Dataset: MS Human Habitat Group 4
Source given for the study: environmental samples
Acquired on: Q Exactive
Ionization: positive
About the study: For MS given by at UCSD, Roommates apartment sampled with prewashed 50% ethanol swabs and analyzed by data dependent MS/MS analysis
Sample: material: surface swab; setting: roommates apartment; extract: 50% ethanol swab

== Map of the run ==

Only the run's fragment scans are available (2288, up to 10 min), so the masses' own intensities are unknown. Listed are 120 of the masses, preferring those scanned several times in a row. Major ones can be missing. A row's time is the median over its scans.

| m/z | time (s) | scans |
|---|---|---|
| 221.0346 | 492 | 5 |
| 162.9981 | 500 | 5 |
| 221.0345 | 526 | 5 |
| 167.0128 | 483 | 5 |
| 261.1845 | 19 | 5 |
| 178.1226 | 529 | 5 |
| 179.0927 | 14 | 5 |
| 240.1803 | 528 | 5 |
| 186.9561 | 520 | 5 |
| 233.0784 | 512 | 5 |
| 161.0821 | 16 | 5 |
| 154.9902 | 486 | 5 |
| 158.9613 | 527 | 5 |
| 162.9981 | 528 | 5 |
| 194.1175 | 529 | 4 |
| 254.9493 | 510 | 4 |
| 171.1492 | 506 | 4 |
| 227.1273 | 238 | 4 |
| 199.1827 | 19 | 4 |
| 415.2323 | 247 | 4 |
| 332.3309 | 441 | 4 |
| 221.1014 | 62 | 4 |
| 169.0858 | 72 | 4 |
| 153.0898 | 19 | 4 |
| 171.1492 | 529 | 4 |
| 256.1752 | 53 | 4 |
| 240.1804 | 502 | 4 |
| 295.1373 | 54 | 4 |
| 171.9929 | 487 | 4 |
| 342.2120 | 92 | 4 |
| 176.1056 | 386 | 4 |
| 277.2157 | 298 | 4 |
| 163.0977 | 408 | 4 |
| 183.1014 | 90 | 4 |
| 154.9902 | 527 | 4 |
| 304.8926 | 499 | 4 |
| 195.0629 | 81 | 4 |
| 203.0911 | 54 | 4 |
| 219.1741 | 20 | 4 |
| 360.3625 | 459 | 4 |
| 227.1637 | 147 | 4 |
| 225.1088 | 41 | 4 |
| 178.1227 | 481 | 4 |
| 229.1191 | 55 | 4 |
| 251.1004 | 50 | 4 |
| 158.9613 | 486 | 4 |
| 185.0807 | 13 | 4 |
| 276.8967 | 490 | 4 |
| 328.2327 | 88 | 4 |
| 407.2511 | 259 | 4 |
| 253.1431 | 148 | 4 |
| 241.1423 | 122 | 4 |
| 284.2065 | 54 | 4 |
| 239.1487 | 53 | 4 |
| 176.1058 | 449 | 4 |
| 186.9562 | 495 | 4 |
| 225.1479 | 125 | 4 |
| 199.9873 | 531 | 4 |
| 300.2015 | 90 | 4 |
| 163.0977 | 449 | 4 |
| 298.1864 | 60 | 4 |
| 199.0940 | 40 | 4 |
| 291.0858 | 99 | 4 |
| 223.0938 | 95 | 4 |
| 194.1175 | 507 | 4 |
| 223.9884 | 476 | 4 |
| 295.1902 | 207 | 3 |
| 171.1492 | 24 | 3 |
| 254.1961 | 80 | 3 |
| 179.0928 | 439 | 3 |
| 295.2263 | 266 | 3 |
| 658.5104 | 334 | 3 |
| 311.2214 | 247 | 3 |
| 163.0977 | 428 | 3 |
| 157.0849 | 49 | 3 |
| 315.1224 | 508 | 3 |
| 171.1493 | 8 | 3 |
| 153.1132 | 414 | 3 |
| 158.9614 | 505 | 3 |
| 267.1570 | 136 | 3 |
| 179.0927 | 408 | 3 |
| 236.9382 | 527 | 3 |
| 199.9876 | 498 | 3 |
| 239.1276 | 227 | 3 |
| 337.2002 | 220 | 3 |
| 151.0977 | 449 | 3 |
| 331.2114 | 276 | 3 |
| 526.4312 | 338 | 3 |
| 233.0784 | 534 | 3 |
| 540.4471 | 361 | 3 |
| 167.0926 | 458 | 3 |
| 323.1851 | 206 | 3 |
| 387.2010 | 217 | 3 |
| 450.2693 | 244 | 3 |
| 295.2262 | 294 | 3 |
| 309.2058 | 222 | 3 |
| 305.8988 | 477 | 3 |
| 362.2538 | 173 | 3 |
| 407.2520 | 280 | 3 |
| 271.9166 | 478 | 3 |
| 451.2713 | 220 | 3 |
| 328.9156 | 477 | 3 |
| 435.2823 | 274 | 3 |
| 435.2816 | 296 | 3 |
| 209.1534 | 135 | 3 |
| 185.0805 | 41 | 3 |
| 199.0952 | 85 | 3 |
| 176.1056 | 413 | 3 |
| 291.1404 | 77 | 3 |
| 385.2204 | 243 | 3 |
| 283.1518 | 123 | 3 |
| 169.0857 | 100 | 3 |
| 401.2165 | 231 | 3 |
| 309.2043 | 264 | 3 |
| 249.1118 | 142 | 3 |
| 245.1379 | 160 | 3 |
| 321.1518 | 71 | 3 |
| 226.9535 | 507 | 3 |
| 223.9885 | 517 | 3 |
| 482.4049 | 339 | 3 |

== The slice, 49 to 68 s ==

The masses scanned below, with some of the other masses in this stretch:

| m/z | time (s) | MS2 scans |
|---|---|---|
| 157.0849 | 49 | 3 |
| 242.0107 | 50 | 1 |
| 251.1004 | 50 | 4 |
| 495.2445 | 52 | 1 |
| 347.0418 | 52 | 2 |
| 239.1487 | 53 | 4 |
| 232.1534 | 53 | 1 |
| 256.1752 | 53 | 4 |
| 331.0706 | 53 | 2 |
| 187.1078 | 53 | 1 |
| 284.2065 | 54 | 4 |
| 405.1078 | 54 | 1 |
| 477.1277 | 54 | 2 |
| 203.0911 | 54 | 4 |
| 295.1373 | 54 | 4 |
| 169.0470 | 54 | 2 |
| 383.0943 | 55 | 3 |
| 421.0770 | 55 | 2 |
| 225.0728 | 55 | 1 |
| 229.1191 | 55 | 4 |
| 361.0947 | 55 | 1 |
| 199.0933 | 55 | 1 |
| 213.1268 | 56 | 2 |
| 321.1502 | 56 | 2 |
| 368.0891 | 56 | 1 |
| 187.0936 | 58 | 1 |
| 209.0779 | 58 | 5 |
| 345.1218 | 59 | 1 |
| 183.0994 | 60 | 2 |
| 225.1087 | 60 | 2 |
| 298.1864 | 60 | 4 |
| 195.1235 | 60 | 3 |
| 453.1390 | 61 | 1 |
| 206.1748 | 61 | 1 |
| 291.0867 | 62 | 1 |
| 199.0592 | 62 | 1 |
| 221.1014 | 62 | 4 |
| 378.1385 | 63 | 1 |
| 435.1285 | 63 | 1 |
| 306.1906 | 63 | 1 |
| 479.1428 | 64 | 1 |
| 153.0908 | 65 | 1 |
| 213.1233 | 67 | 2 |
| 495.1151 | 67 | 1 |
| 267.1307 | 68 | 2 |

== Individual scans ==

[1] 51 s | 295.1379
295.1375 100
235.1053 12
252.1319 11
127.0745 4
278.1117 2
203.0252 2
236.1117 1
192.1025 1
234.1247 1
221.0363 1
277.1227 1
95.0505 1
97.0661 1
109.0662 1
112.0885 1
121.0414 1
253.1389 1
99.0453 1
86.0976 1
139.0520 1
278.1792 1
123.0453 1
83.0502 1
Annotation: Mass differences fit NH3 to 278.1117, HNCO to 252.1319.

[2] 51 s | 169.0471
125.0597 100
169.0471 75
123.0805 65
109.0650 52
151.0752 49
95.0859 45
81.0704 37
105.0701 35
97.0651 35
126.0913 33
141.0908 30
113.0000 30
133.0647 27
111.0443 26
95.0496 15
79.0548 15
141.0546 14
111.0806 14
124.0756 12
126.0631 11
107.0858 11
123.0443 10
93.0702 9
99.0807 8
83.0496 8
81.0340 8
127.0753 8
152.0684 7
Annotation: Likely formula C6H10O4 ([M+Na]+, ion C6H10NaO4+). Much of the strong signal is not assigned to this ion.

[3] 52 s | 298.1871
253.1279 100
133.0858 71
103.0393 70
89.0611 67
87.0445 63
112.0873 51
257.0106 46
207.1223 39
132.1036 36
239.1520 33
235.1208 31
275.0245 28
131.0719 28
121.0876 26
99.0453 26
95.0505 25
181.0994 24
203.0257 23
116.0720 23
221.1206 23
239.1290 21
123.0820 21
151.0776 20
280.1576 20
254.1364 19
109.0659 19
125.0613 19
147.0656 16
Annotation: Tentative composition C12H28NO7+. A better scan would help confirm this.

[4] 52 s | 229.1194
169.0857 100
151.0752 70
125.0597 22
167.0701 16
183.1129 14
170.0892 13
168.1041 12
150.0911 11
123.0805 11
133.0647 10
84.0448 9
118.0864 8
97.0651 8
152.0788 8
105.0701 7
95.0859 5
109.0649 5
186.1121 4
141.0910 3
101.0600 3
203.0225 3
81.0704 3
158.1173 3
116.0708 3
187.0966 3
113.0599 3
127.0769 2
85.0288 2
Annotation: Likely formula C10H16N2O4 ([M+H]+, ion C10H17N2O4+). Estimated probability 0.83.
Fragment ions:
186.1121 C9H16NO3+ (loss of HNCO)
183.1129 C9H15N2O2+ (loss of CH2O2)
169.0857 C9H13O3+ (loss of CH4N2O)
167.0701 C9H11O3+ (loss of CH6N2O)
151.0752 C9H11O2+ (loss of CH6N2O2)
150.0911 C9H12NO+ (loss of CH5NO3)
133.0647 C9H9O+
125.0597 C7H9O2+ (loss of C3H8N2O2)
118.0864 C5H12NO2+ (loss of C5H5NO2)
109.0649 C7H9O+ (loss of C3H8N2O3)
105.0701 C8H9+ (loss of C2H8N2O4)
97.0651 C6H9O+ (loss of C4H8N2O3)
95.0859 C7H11+ (loss of C3H6N2O4)
84.0448 C4H6NO+ (loss of C6H11NO3)

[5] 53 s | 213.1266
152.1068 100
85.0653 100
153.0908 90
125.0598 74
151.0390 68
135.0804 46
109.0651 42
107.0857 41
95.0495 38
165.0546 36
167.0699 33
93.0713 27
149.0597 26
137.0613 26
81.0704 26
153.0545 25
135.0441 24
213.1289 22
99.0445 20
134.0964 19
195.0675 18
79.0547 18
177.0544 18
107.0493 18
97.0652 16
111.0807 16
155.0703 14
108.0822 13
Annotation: Tentative composition C15H17O+. Much of the strong signal is not assigned to this ion.

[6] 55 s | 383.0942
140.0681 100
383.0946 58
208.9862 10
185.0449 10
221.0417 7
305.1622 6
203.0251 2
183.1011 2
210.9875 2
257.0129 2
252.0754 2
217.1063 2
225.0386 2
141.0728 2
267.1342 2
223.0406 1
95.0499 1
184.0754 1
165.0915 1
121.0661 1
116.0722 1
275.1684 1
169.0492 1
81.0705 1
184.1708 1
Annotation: Ion formula C15H20NaO10+; adduct and structure open. Much of the strong signal is not assigned to this ion.

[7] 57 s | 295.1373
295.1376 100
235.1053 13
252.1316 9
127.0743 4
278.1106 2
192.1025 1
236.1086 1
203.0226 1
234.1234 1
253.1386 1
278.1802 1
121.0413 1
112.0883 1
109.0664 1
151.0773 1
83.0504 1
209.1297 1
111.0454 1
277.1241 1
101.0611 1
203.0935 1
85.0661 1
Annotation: Mass differences fit NH3 to 278.1106, HNCO to 252.1316.

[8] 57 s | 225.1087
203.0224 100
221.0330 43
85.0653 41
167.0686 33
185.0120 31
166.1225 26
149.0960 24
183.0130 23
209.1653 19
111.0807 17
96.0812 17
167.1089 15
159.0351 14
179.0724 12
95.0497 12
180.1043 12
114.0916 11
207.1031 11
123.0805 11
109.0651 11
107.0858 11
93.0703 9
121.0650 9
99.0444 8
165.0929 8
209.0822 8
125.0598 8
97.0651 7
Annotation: Small ions: 111.0807 C7H11O+, 99.0444 C5H7O2+, 97.0651 C6H9O+, 85.0653 C5H9O+.

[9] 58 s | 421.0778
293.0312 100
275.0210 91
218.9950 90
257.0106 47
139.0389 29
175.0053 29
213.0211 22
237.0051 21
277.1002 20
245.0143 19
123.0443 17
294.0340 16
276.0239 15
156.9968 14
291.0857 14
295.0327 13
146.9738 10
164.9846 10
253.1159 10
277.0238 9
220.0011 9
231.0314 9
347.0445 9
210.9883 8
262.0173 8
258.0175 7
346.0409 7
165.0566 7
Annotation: Mass differences fit C6H10O4 to 275.0210. Small ions: 139.0389 C7H7O3+, 123.0443 C7H7O2+.

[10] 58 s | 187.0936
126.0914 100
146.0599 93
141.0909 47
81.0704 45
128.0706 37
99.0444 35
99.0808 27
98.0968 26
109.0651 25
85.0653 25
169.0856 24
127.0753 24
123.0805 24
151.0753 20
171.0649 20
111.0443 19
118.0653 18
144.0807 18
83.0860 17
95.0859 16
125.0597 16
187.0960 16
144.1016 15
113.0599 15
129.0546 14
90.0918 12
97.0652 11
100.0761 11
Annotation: Small ions: 129.0546 C6H9O3+, 128.0706 C6H10NO2+, 118.0653 C8H8N+, 113.0599 C6H9O2+, 111.0443 C6H7O2+.

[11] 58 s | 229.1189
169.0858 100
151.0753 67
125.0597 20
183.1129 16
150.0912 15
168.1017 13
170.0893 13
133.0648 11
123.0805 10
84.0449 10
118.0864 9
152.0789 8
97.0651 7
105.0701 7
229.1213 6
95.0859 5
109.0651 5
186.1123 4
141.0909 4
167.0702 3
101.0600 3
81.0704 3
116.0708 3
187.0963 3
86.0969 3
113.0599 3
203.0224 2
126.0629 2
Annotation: Likely formula C10H16N2O4 ([M+H]+, ion C10H17N2O4+). A better scan would help confirm this. Estimated probability 0.75.
Fragment ions:
229.1213 C10H17N2O4+ precursor
186.1123 C9H16NO3+ (loss of HNCO)
183.1129 C9H15N2O2+ (loss of CH2O2)
169.0858 C9H13O3+ (loss of CH4N2O)
168.1017 C9H14NO2+ (loss of CH3NO2)
151.0753 C9H11O2+ (loss of CH6N2O2)
150.0912 C9H12NO+ (loss of CH5NO3)
133.0648 C9H9O+
125.0597 C7H9O2+ (loss of C3H8N2O2)
118.0864 C5H12NO2+ (loss of C5H5NO2)
109.0651 C7H9O+ (loss of C3H8N2O3)
105.0701 C8H9+ (loss of C2H8N2O4)
97.0651 C6H9O+ (loss of C4H8N2O3)
95.0859 C7H11+ (loss of C3H6N2O4)
84.0449 C4H6NO+ (loss of C6H11NO3)

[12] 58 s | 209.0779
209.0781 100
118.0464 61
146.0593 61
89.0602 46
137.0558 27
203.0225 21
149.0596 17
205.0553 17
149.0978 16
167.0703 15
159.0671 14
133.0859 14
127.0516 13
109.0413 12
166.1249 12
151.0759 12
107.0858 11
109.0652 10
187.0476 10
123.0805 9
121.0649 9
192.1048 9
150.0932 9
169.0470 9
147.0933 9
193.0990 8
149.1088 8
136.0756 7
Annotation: Small ions: 109.0652 C7H9O+, 107.0858 C8H11+, 89.0602 C4H9O2+. Often a marker: 89.0602 (polyethylene glycol unit); isomers are possible.

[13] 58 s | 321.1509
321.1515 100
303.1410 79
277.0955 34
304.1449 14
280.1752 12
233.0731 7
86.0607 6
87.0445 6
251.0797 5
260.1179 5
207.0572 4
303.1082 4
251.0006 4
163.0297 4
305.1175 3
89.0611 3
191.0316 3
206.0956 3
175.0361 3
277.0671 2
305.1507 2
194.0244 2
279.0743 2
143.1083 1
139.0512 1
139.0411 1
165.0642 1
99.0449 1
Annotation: Mass differences fit H2O to 303.1410. Small ions: 87.0445 C4H7O2+, 86.0607 C4H8NO+.

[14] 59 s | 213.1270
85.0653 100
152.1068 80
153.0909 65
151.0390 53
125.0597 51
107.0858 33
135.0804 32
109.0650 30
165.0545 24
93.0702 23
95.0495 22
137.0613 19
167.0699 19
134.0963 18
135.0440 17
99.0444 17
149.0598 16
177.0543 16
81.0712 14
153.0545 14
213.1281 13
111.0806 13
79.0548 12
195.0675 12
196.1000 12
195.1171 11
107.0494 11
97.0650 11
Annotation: Tentative composition C15H17O+. Much of the strong signal is not assigned to this ion.

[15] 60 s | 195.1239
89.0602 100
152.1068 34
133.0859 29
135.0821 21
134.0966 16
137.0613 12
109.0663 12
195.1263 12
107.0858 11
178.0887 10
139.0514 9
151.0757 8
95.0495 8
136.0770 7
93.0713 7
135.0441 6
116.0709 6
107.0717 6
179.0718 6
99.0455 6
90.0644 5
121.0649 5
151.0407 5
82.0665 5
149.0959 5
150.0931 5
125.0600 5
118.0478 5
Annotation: Small ions: 134.0966 C9H12N+, 125.0600 C7H9O2+, 121.0649 C8H9O+, 116.0709 C5H10NO2+, 89.0602 C4H9O2+. Often a marker: 89.0602 (polyethylene glycol unit); isomers are possible.

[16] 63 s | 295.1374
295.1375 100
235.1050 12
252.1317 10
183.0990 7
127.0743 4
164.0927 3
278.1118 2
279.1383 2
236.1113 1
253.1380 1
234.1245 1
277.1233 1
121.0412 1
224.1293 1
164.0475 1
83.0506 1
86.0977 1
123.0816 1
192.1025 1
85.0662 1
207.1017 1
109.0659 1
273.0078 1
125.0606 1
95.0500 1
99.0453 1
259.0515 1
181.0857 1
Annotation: Mass differences fit NH3 to 278.1118, HNCO to 252.1317. Formula candidates: C11H20N4NaO4+, score 0.12.

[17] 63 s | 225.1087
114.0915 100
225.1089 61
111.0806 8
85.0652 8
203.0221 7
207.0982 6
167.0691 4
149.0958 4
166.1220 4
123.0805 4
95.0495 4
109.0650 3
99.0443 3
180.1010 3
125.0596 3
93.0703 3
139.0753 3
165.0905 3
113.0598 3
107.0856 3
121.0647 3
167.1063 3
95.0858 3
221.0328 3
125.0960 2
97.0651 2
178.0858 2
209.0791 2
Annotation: Tentative composition C10H18NaO4+. Much of the strong signal is not assigned to this ion.

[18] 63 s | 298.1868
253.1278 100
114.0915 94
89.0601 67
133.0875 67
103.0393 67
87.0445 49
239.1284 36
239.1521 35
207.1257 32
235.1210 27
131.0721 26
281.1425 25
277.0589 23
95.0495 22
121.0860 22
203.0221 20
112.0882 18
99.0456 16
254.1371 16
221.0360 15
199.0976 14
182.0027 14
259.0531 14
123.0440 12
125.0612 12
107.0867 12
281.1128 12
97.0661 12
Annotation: Tentative composition C12H28NO7+. A better scan would help confirm this. Estimated probability 0.82.
Fragment ions:
253.1278 C10H21O7+ (loss of C2H7N)
207.1257 C12H17NO2+•
199.0976 C10H15O4+
123.0440 C7H7O2+
121.0860 C5H13O3+ (loss of C7H15NO4)
103.0393 C4H7O3+
95.0495 C6H7O+
89.0601 C4H9O2+
87.0445 C4H7O2+

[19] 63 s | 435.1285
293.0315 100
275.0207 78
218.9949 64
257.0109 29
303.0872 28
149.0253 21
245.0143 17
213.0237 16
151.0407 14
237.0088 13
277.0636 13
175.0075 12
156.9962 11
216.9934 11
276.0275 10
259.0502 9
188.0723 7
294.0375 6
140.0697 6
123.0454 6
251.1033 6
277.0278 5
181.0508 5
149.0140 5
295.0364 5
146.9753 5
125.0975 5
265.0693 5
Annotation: Ion formula C21H23O10+; adduct and structure open. This ion alone may not settle the call.

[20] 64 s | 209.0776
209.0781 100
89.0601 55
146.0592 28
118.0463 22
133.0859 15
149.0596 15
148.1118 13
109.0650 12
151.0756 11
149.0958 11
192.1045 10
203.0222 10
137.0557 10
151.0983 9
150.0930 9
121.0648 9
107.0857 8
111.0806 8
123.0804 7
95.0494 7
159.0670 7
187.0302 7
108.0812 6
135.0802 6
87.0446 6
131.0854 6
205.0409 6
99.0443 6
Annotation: Small ions: 111.0806 C7H11O+, 109.0650 C7H9O+, 107.0857 C8H11+, 99.0443 C5H7O2+, 95.0494 C6H7O+, 89.0601 C4H9O2+, 87.0446 C4H7O2+. Often a marker: 89.0601 (polyethylene glycol unit); isomers are possible.

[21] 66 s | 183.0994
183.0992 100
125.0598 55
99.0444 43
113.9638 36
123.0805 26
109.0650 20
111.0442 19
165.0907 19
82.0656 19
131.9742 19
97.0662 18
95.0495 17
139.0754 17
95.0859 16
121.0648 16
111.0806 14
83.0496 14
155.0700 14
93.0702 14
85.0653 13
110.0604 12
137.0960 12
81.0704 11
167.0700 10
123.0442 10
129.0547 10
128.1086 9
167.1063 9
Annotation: Small ions: 125.0598 C7H9O2+, 123.0442 C7H7O2+, 111.0806 C7H11O+, 111.0442 C6H7O2+, 110.0604 C6H8NO+, 109.0650 C7H9O+, 85.0653 C5H9O+.

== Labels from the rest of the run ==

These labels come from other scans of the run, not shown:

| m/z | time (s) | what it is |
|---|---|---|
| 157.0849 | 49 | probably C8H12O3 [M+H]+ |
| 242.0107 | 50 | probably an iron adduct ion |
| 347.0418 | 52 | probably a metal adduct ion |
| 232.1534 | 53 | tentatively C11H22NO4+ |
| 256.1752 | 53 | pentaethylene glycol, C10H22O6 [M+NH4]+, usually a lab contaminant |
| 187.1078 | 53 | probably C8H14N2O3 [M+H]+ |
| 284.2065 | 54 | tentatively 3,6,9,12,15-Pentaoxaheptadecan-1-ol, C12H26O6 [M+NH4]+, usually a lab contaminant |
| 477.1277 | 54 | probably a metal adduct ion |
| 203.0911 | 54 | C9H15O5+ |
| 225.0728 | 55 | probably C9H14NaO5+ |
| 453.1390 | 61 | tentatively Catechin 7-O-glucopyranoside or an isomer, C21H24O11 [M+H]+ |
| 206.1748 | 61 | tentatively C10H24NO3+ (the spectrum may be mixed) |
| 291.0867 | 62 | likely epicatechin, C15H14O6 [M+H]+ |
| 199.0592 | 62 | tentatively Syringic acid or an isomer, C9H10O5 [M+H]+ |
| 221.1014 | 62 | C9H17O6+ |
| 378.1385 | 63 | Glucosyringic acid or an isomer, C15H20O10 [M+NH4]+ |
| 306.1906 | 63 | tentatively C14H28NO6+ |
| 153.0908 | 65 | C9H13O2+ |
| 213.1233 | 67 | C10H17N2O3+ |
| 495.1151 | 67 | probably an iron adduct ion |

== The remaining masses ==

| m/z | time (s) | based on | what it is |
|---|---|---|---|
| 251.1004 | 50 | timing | probably [M+Na]+ of the molecule that gives 229.1191 (C10H16N2O4) |
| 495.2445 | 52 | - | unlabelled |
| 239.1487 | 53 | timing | probably [M+H]+ of the molecule that gives 256.1752 (pentaethylene glycol), usually a lab contaminant |
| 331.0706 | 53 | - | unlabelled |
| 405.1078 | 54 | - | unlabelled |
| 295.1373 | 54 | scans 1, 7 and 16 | unlabelled |
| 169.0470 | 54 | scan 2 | probably C6H10O4 [M+Na]+ (the spectrum may be mixed) |
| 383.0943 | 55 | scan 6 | probably C15H20NaO10+ (the spectrum may be mixed) |
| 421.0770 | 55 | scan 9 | unlabelled |
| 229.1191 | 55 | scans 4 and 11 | probably C10H16N2O4 [M+H]+ |
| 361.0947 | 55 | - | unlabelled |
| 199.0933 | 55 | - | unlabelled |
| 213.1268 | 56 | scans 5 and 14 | tentatively C15H17O+ (the spectrum may be mixed) |
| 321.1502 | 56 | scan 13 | unlabelled |
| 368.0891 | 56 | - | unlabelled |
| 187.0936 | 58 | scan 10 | unlabelled |
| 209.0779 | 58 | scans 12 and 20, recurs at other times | unlabelled (perhaps background, or a peak's tail) |
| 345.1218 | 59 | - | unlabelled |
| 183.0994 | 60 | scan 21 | unlabelled |
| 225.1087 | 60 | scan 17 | tentatively C10H18NaO4+ (the spectrum may be mixed) |
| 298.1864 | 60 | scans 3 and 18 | tentatively C12H28NO7+ |
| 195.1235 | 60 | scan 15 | unlabelled |
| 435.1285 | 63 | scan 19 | probably C21H23O10+ |
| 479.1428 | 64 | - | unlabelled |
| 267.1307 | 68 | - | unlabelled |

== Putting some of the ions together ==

- At 53 s, 2 masses probably come from one molecule, pentaethylene glycol (C10H22O6), usually a lab contaminant: 256.1752 [M+NH4]+ and 239.1487 [M+H]+.
- At 55 s, 2 masses probably come from one molecule, C10H16N2O4: 229.1191 [M+H]+ and 251.1004 [M+Na]+.